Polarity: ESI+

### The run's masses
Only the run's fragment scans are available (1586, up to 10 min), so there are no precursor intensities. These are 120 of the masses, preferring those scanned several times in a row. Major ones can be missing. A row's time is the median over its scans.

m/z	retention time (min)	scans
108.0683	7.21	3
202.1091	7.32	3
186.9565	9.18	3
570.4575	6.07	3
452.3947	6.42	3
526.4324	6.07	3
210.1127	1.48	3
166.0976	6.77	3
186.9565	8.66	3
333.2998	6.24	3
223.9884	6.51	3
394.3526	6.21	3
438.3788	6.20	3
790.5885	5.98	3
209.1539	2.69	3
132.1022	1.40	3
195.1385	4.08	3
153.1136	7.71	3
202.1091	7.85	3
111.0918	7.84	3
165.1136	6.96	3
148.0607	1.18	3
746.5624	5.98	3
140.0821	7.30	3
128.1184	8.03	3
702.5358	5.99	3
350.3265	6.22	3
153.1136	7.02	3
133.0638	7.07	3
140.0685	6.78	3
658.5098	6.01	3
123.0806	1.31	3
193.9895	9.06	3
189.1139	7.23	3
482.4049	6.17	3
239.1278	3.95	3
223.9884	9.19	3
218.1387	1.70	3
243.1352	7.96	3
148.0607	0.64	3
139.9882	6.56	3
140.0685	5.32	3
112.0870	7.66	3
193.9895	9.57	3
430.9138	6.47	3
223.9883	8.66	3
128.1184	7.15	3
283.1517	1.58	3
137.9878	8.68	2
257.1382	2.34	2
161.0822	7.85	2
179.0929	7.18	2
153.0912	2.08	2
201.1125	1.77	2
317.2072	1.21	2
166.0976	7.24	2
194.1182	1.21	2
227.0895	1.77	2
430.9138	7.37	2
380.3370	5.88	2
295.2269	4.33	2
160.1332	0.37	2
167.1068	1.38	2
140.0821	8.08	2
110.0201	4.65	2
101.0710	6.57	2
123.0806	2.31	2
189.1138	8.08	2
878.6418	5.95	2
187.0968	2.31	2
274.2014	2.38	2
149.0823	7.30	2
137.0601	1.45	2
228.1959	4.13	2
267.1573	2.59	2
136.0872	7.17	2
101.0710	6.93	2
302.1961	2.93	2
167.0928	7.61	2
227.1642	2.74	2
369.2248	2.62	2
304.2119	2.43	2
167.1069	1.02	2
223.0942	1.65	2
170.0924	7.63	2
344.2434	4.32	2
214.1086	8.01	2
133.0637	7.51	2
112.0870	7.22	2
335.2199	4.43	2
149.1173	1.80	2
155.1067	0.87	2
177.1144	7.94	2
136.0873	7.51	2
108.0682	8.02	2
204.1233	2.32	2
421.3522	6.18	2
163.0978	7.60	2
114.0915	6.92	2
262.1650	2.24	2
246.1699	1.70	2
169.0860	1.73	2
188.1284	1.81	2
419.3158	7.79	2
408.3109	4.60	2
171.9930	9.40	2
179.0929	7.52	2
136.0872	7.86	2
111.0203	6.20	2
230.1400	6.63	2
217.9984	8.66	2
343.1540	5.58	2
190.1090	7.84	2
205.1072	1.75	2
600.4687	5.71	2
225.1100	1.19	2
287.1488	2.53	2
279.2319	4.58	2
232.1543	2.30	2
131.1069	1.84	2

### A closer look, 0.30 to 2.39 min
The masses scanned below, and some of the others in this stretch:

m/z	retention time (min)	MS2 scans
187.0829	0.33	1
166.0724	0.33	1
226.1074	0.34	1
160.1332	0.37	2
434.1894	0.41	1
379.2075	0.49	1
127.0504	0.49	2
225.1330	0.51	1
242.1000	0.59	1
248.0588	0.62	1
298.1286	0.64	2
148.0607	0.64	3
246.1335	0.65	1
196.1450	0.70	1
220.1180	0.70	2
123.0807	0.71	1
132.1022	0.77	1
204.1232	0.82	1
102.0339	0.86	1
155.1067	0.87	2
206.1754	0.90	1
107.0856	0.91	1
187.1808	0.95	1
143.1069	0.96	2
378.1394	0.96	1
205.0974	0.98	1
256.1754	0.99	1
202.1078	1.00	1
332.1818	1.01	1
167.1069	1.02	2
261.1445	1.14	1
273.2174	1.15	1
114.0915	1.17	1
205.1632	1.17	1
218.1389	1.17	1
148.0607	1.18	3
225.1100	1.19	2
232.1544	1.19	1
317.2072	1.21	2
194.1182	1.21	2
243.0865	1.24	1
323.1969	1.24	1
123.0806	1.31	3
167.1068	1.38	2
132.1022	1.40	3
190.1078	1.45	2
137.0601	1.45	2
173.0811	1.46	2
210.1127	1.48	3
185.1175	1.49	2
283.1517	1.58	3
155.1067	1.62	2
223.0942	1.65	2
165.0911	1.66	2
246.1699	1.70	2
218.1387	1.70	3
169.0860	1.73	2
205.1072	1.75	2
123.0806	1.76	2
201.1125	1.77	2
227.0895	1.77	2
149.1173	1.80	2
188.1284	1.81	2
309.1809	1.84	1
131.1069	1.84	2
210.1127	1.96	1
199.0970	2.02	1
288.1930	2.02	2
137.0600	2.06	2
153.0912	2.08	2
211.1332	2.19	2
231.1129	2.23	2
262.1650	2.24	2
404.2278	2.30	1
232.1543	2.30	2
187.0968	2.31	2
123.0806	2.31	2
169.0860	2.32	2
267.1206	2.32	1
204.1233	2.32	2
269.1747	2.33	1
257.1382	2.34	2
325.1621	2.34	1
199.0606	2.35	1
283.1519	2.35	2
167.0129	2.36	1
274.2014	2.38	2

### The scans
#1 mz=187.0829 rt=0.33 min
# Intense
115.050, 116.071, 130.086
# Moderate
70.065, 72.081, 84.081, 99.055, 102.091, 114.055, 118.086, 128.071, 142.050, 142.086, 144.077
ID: C6H11N4O3+; most likely C6H10N4O3 as [M+H]+. No structure assigned.
Peaks:
70.065 C4H8N+
72.081 C4H10N+
84.081 C5H10N+
99.055 C4H7N2O+ (C2H4N2O2 lost)
114.055 C5H8NO2+ (CH3N3O lost)
115.050 C4H7N2O2+ (C2H4N2O lost)
116.071 C5H10NO2+ (CHN3O lost)
144.077 C5H10N3O2+ (HNCO lost)

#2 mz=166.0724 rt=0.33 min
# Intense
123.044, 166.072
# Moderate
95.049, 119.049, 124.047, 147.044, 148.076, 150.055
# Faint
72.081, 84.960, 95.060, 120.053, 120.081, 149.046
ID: Best ion formula, uncertain: C6H8N5O+.

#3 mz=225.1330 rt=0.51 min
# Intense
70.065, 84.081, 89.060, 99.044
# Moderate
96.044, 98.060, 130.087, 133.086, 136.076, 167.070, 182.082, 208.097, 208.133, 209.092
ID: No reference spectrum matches. Formula: undetermined. By mass alone: 136.076 C8H10NO+, 133.086 C6H13O3+, 130.087 C6H12NO2+, 98.060 C5H8NO+, 96.044 C5H6NO+, 89.060 C4H9O2+, 84.081 C5H10N+, 70.065 C4H8N+.

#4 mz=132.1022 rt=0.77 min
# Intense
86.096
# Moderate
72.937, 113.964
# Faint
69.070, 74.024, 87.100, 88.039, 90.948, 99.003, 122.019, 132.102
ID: C6H14NO2+; most likely C6H13NO2 as [M+H]+. No structure assigned.
Structure candidates for C6H13NO2 [M+H]+, most likely first:
Leucine, CC(C)CC(N)C(=O)O 0.23
Isoleucine, CCC(C)C(N)C(=O)O 0.12
Norleucine, CCCCC(N)C(=O)O 0.05
something else 0.60
Peaks:
69.070 C5H9+ (CH5NO2 lost)
74.024 C2H4NO2+ (C4H10 lost)
86.096 C5H12N+ (CH2O2 lost)
88.039 C3H6NO2+ (C3H8 lost)
132.102 C6H14NO2+ (precursor)

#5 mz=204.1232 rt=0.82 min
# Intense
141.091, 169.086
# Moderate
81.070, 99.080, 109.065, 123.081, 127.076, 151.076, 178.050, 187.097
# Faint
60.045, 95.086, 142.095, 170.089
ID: Ion formula C9H18NO4+; adduct and structure open.
Peaks:
81.070 C6H9+
95.086 C7H11+
99.080 C6H11O+
109.065 C7H9O+
123.081 C8H11O+
127.076 C7H11O2+ (C2H7NO2 lost)
141.091 C8H13O2+ (CH5NO2 lost)
151.076 C9H11O2+ (2 H2O + NH3 lost)
169.086 C9H13O3+ (H2O + NH3 lost)
187.097 C9H15O4+ (NH3 lost)

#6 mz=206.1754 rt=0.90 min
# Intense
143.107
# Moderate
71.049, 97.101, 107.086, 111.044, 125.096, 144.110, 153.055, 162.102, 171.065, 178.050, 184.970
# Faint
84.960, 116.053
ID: C10H24NO3+; most likely C10H20O3 as [M+NH4]+. No structure assigned.
Peaks:
71.049 C4H7O+
97.101 C7H13+
107.086 C8H11+
125.096 C8H13O+
143.107 C8H15O2+

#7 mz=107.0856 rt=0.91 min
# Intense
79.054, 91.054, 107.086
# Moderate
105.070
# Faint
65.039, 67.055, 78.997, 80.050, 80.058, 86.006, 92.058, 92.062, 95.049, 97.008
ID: Ion formula C8H11+; adduct and structure open.
Peaks:
65.039 C5H5+ (C3H6 lost)
67.055 C5H7+ (C3H4 lost)
79.054 C6H7+ (C2H4 lost)
91.054 C7H7+ (CH4 lost)
107.086 C8H11+ (precursor)

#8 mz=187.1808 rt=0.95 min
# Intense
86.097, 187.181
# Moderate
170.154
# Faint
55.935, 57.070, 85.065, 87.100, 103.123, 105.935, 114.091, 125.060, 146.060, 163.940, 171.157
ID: C10H23N2O+; most likely C10H22N2O as [M+H]+. No structure assigned.
Peaks:
57.070 C4H9+
85.065 C5H9O+
86.097 C5H12N+
103.123 C5H15N2+ (C5H8O lost)
114.091 C6H12NO+ (C4H11N lost)
170.154 C10H20NO+ (NH3 lost)
187.181 C10H23N2O+ (precursor)

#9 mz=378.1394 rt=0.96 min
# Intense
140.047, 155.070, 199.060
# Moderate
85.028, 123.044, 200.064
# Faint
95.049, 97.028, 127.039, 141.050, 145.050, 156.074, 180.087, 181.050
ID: [M+NH4]+ of C15H20O10: Glucosyringic acid, COc1cc(C(=O)O)cc(OC)c1OC1OC(CO)C(O)C(O)C1O, or an isomer much like it.
Structure candidates for C15H20O10 [M+NH4]+, most likely first:
Glucosyringic acid, COc1cc(C(=O)O)cc(OC)c1OC1OC(CO)C(O)C(O)C1O 0.40
Benzoic acid + 1O, 2MeO, O-Hex, COc1cc(C(=O)OC2OC(CO)C(O)C(O)C2O)cc(OC)c1O 0.12
something else 0.48
Peaks:
85.028 C4H5O2+
95.049 C6H7O+
97.028 C5H5O2+
123.044 C7H7O2+
127.039 C6H7O3+
140.047 C7H8O3+•
155.070 C8H11O3+
180.087 C6H14NO5+
181.050 C9H9O4+
199.060 C9H11O5+

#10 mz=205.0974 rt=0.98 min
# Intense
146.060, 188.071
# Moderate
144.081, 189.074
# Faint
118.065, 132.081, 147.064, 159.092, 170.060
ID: Neutral formula C11H12N2O2 ([M+H]+); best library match Tryptophan, SMILES NC(Cc1c[nH]c2ccccc12)C(=O)O. The isomer O=C(O)CNCc1c[nH]c2ccccc12 fits about as well.
Peaks:
118.065 C8H8N+ (C3H5NO2 lost)
132.081 C9H10N+ (C2H3NO2 lost)
144.081 C10H10N+ (CH3NO2 lost)
146.060 C9H8NO+ (C2H5NO lost)
159.092 C10H11N2+ (CH2O2 lost)
170.060 C11H8NO+ (H2O + NH3 lost)
188.071 C11H10NO2+ (NH3 lost)

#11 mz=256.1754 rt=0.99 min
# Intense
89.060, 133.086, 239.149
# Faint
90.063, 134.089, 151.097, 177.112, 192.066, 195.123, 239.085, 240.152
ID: [M+NH4]+ of C10H22O6: pentaethylene glycol, OCCOCCOCCOCCOCCO.
Structure candidates for C10H22O6 [M+NH4]+, most likely first:
pentaethylene glycol, OCCOCCOCCOCCOCCO 0.91
something else 0.09
Peaks:
89.060 C4H9O2+ (piece *CCOCCO)
133.086 C6H13O3+ (piece *CCOCCOCCO)
151.097 C6H15O4+ (piece *OCCOCCOCCO)
177.112 C8H17O4+ (piece *CCOCCOCCOCCO)
239.149 C10H23O6+ (NH3 lost)

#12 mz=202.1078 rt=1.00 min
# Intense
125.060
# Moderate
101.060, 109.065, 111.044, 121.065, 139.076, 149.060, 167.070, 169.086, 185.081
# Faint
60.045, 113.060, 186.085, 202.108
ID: Ion formula C9H16NO4+; adduct and structure open.
Peaks:
101.060 C5H9O2+
109.065 C7H9O+ (C2H7NO3 lost)
111.044 C6H7O2+ (C3H9NO2 lost)
113.060 C6H9O2+ (C3H7NO2 lost)
121.065 C8H9O+
125.060 C7H9O2+ (C2H7NO2 lost)
139.076 C8H11O2+ (CH5NO2 lost)
149.060 C9H9O2+ (2 H2O + NH3 lost)
167.070 C9H11O3+ (H2O + NH3 lost)
185.081 C9H13O4+ (NH3 lost)
202.108 C9H16NO4+ (precursor)

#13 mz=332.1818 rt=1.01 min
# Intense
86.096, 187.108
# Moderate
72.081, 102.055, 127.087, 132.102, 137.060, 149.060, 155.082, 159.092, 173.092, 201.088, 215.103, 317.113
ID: C14H26N3O6+; most likely C14H25N3O6 as [M+H]+. No structure assigned.
Structure candidates for C14H25N3O6 [M+H]+, most likely first:
Asp-Val-Val, CC(C)C(NC(=O)C(NC(=O)C(N)CC(=O)O)C(C)C)C(=O)O 0.14
something else 0.86
Peaks:
72.081 C4H10N+
86.096 C5H12N+
102.055 C4H8NO2+
127.087 C6H11N2O+
132.102 C6H14NO2+
137.060 C8H9O2+
149.060 C9H9O2+
155.082 C7H11N2O2+
159.092 C10H11N2+
173.092 C7H13N2O3+
187.108 C8H15N2O3+
201.088 C8H13N2O4+
215.103 C9H15N2O4+

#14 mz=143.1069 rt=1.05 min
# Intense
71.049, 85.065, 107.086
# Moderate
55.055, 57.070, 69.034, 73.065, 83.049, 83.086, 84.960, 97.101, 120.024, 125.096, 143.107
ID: C8H15O2+; most likely C8H14O2 as [M+H]+. No structure assigned.
Peaks:
55.055 C4H7+ (C4H8O2 lost)
57.070 C4H9+ (C4H6O2 lost)
69.034 C4H5O+ (C4H10O lost)
71.049 C4H7O+ (C4H8O lost)
73.065 C4H9O+ (C4H6O lost)
83.049 C5H7O+ (C3H8O lost)
83.086 C6H11+ (C2H4O2 lost)
85.065 C5H9O+ (C3H6O lost)
97.101 C7H13+ (CH2O2 lost)
107.086 C8H11+ (2 H2O lost)
125.096 C8H13O+ (H2O lost)
143.107 C8H15O2+ (precursor)

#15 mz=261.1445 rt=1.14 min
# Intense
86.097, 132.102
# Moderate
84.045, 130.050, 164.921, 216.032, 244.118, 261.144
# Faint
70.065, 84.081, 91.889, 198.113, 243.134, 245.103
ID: Level 3: C11H20N2O5 | [M+H]+ | gamma-Glutamylleucine or isomer | CC(C)CC(NC(=O)CCC(N)C(=O)O)C(=O)O.
Peaks:
84.045 C4H6NO+
86.097 C5H12N+
130.050 C5H8NO3+
132.102 C6H14NO2+
198.113 C10H16NO3+ (CH5NO2 lost)
243.134 C11H19N2O4+ (H2O lost)
244.118 C11H18NO5+ (NH3 lost)
261.144 C11H21N2O5+ (precursor)

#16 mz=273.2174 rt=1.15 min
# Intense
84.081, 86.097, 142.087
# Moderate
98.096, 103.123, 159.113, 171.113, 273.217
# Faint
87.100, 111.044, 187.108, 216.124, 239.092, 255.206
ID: C14H29N2O3+; most likely C14H28N2O3 as [M+H]+. No structure assigned.
Peaks:
84.081 C5H10N+
86.097 C5H12N+
98.096 C6H12N+
103.123 C5H15N2+
111.044 C6H7O2+
142.087 C7H12NO2+
159.113 C7H15N2O2+
171.113 C8H15N2O2+
187.108 C8H15N2O3+ (C6H14 lost)
255.206 C14H27N2O2+ (H2O lost)
273.217 C14H29N2O3+ (precursor)

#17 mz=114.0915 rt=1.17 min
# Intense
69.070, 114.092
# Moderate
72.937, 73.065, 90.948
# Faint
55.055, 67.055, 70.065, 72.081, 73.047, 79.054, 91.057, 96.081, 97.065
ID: Ion formula C6H12NO+; adduct and structure open.
Peaks:
55.055 C4H7+ (C2H5NO lost)
67.055 C5H7+ (CH5NO lost)
69.070 C5H9+ (CH3NO lost)
70.065 C4H8N+ (C2H4O lost)
73.065 C4H9O+ (C2H3N lost)
79.054 C6H7+ (H2O + NH3 lost)
96.081 C6H10N+ (H2O lost)
97.065 C6H9O+ (NH3 lost)
114.092 C6H12NO+ (precursor)

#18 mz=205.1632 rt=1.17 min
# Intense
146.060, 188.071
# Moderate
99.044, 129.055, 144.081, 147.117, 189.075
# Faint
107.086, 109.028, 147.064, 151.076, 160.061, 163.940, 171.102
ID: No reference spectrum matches. Formula: undetermined.

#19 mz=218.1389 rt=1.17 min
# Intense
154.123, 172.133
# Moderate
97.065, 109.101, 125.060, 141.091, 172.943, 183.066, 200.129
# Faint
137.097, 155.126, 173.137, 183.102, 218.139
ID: Ion formula C10H20NO4+; adduct and structure open.
Peaks:
97.065 C6H9O+
109.101 C8H13+
125.060 C7H9O2+
137.097 C9H13O+
141.091 C8H13O2+ (C2H7NO2 lost)
154.123 C9H16NO+ (CH2O2 + H2O lost)
172.133 C9H18NO2+ (CH2O2 lost)
183.102 C10H15O3+ (H2O + NH3 lost)
200.129 C10H18NO3+ (H2O lost)
218.139 C10H20NO4+ (precursor)

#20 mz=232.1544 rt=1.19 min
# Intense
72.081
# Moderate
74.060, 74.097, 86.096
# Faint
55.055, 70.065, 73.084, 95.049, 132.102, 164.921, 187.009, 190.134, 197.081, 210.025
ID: Ion formula C11H22NO4+; adduct and structure open. Class: Carboxylic acids and derivatives.
Peaks:
55.055 C4H7+
70.065 C4H8N+
72.081 C4H10N+
74.060 C3H8NO+
74.097 C4H12N+
86.096 C5H12N+
95.049 C6H7O+
132.102 C6H14NO2+

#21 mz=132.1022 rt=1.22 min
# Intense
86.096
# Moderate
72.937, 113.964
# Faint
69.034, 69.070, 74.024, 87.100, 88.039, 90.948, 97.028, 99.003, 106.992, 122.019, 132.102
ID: C6H14NO2+; most likely C6H13NO2 as [M+H]+. No structure assigned. Class: Carboxylic acids and derivatives.
Structure candidates for C6H13NO2 [M+H]+, most likely first:
Leucine, CC(C)CC(N)C(=O)O 0.23
Isoleucine, CCC(C)C(N)C(=O)O 0.12
Norleucine, CCCCC(N)C(=O)O 0.05
something else 0.60
Peaks:
69.070 C5H9+ (CH5NO2 lost)
86.096 C5H12N+ (CH2O2 lost)
132.102 C6H14NO2+ (precursor)

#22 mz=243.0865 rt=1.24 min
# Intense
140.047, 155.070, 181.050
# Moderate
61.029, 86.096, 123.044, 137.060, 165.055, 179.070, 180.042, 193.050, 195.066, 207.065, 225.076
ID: Formula C11H14O6 ([M+H]+), rings plus double bonds: 5. No structure assigned.
Peaks:
61.029 C2H5O2+
123.044 C7H7O2+
137.060 C8H9O2+
140.047 C7H8O3+•
155.070 C8H11O3+ (C3H4O3 lost)
165.055 C9H9O3+ (C2H6O3 lost)
179.070 C10H11O3+ (CH2O2 + H2O lost)
180.042 C9H8O4+•
181.050 C9H9O4+ (C2H6O2 lost)
193.050 C10H9O4+
195.066 C10H11O4+ (CH4O2 lost)
207.065 C11H11O4+ (2 H2O lost)
225.076 C11H13O5+ (H2O lost)

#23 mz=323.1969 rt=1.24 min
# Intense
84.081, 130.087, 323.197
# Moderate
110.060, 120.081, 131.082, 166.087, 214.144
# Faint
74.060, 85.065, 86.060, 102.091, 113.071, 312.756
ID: Best ion formula, uncertain: C17H27N2O4+.
Peaks:
74.060 C3H8NO+
84.081 C5H10N+
85.065 C5H9O+
86.060 C4H8NO+
102.091 C5H12NO+
110.060 C6H8NO+
113.071 C5H9N2O+
120.081 C8H10N+
130.087 C6H12NO2+
131.082 C5H11N2O2+
166.087 C9H12NO2+
214.144 C11H20NO3+
323.197 C17H27N2O4+ (precursor)

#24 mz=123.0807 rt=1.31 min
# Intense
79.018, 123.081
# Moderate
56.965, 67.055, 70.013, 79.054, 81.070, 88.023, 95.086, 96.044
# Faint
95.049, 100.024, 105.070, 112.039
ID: C8H11O+; most likely C8H10O as [M+H]+. No structure assigned.
Peaks:
67.055 C5H7+ (C3H4O lost)
79.018 C5H3O+ (C3H8 lost)
79.054 C6H7+ (C2H4O lost)
81.070 C6H9+ (C2H2O lost)
95.049 C6H7O+ (C2H4 lost)
95.086 C7H11+ (CO lost)
105.070 C8H9+ (H2O lost)
123.081 C8H11O+ (precursor)

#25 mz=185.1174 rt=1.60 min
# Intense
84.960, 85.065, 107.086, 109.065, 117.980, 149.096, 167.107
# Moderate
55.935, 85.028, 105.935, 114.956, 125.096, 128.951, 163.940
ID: C10H17O3+; most likely C10H16O3 as [M+H]+. No structure assigned.
Peaks:
85.028 C4H5O2+
85.065 C5H9O+
107.086 C8H11+ (C2H6O3 lost)
109.065 C7H9O+ (C3H8O2 lost)
125.096 C8H13O+ (C2H4O2 lost)
149.096 C10H13O+ (2 H2O lost)
167.107 C10H15O2+ (H2O lost)

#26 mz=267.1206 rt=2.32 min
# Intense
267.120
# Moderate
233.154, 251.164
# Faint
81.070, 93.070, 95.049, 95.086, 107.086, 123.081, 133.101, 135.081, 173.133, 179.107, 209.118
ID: C12H20NaO5+; most likely C12H20O5 as [M+Na]+. No structure assigned. A better scan would help confirm this.
Peaks:
81.070 C6H9+
93.070 C7H9+
95.049 C6H7O+
95.086 C7H11+
107.086 C8H11+
123.081 C8H11O+
133.101 C10H13+
135.081 C9H11O+
179.107 C11H15O2+
209.118 C12H17O3+
267.120 C12H20NaO5+ (precursor)

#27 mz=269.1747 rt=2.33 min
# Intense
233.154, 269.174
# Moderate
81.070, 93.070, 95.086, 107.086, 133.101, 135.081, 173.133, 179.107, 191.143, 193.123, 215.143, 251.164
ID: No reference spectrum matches. Formula: undetermined. Mass differences fit H2O to 251.164, 2 H2O to 233.154, 3 H2O to 215.143. By mass alone: 135.081 C9H11O+, 133.101 C10H13+, 107.086 C8H11+, 95.086 C7H11+, 93.070 C7H9+, 81.070 C6H9+.

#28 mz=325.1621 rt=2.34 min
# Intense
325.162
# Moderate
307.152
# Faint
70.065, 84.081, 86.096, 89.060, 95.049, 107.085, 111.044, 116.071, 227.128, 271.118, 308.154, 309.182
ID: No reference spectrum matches. Formula: undetermined. Mass differences fit H2O to 307.152. By mass alone: 116.071 C5H10NO2+, 111.044 C6H7O2+, 107.085 C8H11+, 95.049 C6H7O+, 89.060 C4H9O2+, 86.096 C5H12N+, 84.081 C5H10N+, 70.065 C4H8N+.

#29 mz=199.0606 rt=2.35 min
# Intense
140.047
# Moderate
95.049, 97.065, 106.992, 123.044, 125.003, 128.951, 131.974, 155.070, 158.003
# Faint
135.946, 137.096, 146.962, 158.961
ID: [M+H]+ of C9H10O5; a weak lead is Syringic acid, COc1cc(C(=O)O)cc(OC)c1O or something close to it.
Structure candidates for C9H10O5 [M+H]+, most likely first:
Syringic acid, COc1cc(C(=O)O)cc(OC)c1O 0.21
3-Hydroxy-4,5-dimethoxybenzoic acid, COc1cc(C(=O)O)cc(O)c1OC 0.12
something else 0.67
Peaks:
95.049 C6H7O+
97.065 C6H9O+
123.044 C7H7O2+ (C2H4O3 lost)
140.047 C7H8O3+•
155.070 C8H11O3+ (CO2 lost)

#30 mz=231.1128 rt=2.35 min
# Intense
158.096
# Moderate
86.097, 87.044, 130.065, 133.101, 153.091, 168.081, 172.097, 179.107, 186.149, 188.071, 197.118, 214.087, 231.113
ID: Tentatively Tetrahydroharman-3-carboxylic acid, CC1NC(C(=O)O)Cc2c1[nH]c1ccccc21 (C13H14N2O2, [M+H]+).
Structure candidates for C13H14N2O2 [M+H]+, most likely first:
Tetrahydroharman-3-carboxylic acid, CC1NC(C(=O)O)Cc2c1[nH]c1ccccc21 0.60
CC1c2c([nH]c3ccccc23)CNC1C(=O)O 0.05
something else 0.35
Peaks:
87.044 C4H7O2+
130.065 C9H8N+
133.101 C10H13+ (C3H2N2O2 lost)
153.091 C9H13O2+ (C4H2N2 lost)
158.096 C11H12N+ (C2H3NO2 lost)
168.081 C12H10N+ (CH5NO2 lost)
188.071 C11H10NO2+ (C2H5N lost)
214.087 C13H12NO2+ (NH3 lost)
231.113 C13H15N2O2+ (precursor)

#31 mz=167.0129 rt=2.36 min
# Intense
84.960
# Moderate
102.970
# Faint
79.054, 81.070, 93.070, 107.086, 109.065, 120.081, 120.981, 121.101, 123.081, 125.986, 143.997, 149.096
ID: Likely calcium adduct ion: CaC5H7N2O2+.

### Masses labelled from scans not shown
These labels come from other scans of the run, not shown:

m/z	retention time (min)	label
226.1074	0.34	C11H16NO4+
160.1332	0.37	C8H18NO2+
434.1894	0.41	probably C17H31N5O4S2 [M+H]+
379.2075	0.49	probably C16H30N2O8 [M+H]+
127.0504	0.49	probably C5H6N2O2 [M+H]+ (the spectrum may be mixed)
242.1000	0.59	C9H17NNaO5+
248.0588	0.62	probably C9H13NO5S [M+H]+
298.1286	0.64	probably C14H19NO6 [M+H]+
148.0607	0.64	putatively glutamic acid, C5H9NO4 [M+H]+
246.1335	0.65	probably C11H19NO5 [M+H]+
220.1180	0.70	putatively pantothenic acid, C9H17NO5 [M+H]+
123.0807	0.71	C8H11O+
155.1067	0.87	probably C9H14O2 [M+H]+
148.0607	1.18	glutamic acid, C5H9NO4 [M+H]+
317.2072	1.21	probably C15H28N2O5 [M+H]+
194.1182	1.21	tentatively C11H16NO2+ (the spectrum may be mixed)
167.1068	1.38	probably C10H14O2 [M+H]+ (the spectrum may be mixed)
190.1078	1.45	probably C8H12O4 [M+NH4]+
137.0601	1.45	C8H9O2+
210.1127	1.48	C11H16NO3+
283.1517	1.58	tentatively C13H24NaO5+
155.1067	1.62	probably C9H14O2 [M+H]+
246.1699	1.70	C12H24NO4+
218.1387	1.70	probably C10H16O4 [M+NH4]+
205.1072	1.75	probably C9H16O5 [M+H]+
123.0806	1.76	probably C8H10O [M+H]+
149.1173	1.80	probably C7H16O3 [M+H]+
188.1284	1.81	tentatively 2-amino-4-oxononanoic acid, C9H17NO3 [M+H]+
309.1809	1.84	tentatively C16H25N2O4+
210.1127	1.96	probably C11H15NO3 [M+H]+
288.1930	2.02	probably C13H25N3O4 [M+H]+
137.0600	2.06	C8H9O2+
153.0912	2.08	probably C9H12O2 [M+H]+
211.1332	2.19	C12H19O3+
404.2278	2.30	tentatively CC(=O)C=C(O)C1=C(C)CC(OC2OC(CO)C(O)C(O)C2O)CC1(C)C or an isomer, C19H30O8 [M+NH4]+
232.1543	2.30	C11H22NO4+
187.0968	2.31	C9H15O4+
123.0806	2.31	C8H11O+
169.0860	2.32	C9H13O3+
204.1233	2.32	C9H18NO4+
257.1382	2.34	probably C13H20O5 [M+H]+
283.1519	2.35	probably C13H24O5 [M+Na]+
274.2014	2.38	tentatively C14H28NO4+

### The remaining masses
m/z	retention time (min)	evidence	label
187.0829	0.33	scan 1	probably C6H10N4O3 [M+H]+
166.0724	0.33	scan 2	tentatively C6H8N5O+
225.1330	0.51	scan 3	unlabelled
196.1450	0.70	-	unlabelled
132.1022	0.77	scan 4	probably C6H13NO2 [M+H]+
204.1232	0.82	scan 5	C9H18NO4+
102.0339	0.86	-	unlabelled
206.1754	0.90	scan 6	probably C10H20O3 [M+NH4]+
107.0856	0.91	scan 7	C8H11+
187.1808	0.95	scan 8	probably C10H22N2O [M+H]+
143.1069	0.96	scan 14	probably C8H14O2 [M+H]+
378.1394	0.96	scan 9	Glucosyringic acid or an isomer, C15H20O10 [M+NH4]+
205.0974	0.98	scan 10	putatively Tryptophan or an isomer, C11H12N2O2 [M+H]+
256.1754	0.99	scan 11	pentaethylene glycol, C10H22O6 [M+NH4]+, usually a lab contaminant
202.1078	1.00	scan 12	C9H16NO4+
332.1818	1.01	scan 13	probably C14H25N3O6 [M+H]+
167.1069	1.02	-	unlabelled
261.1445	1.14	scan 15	tentatively gamma-Glutamylleucine or an isomer, C11H20N2O5 [M+H]+
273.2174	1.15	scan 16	probably C14H28N2O3 [M+H]+
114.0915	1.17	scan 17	C6H12NO+
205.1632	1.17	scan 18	unlabelled
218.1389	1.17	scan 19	C10H20NO4+
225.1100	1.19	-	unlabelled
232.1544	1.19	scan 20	C11H22NO4+
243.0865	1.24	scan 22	probably C11H14O6 [M+H]+
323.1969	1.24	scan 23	tentatively C17H27N2O4+
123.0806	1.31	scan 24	probably C8H10O [M+H]+
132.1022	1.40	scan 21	probably C6H13NO2 [M+H]+
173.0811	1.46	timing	probably [M+H]+ of the molecule that gives 190.1078 (C8H12O4)
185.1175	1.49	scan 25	probably C10H16O3 [M+H]+
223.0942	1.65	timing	probably [M+Na]+ of the molecule that gives 218.1387 (C10H16O4)
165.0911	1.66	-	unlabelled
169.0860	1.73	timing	probably [M+H-2H2O]+ of the molecule that gives 205.1072 (C9H16O5)
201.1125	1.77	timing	probably [M+H]+ of the molecule that gives 218.1387 (C10H16O4)
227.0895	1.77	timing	probably [M+Na]+ of the molecule that gives 205.1072 (C9H16O5)
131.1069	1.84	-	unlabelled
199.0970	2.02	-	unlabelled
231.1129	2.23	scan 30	tentatively Tetrahydroharman-3-carboxylic acid, C13H14N2O2 [M+H]+
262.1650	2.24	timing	probably [M+NH4]+ of the molecule that gives 267.1206 (C12H20O5)
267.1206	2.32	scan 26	probably C12H20O5 [M+Na]+
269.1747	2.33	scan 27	unlabelled
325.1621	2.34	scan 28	unlabelled
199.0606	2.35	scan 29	tentatively Syringic acid or an isomer, C9H10O5 [M+H]+
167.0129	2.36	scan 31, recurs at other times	probably a calcium adduct ion (perhaps background, or a peak's tail)

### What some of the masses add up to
- At 1.45 min, 2 masses probably come from one molecule, C8H12O4: 190.1078 [M+NH4]+ and 173.0811 [M+H]+.
- At 1.70 min, 3 masses probably come from one molecule, C10H16O4: 218.1387 [M+NH4]+, 201.1125 [M+H]+ and 223.0942 [M+Na]+.
- At 1.75 min, 3 masses probably come from one molecule, C9H16O5: 205.1072 [M+H]+, 227.0895 [M+Na]+ and 169.0860 [M+H-2H2O]+.
- At 2.32 min, 2 masses probably come from one molecule, C12H20O5: 267.1206 [M+Na]+ and 262.1650 [M+NH4]+.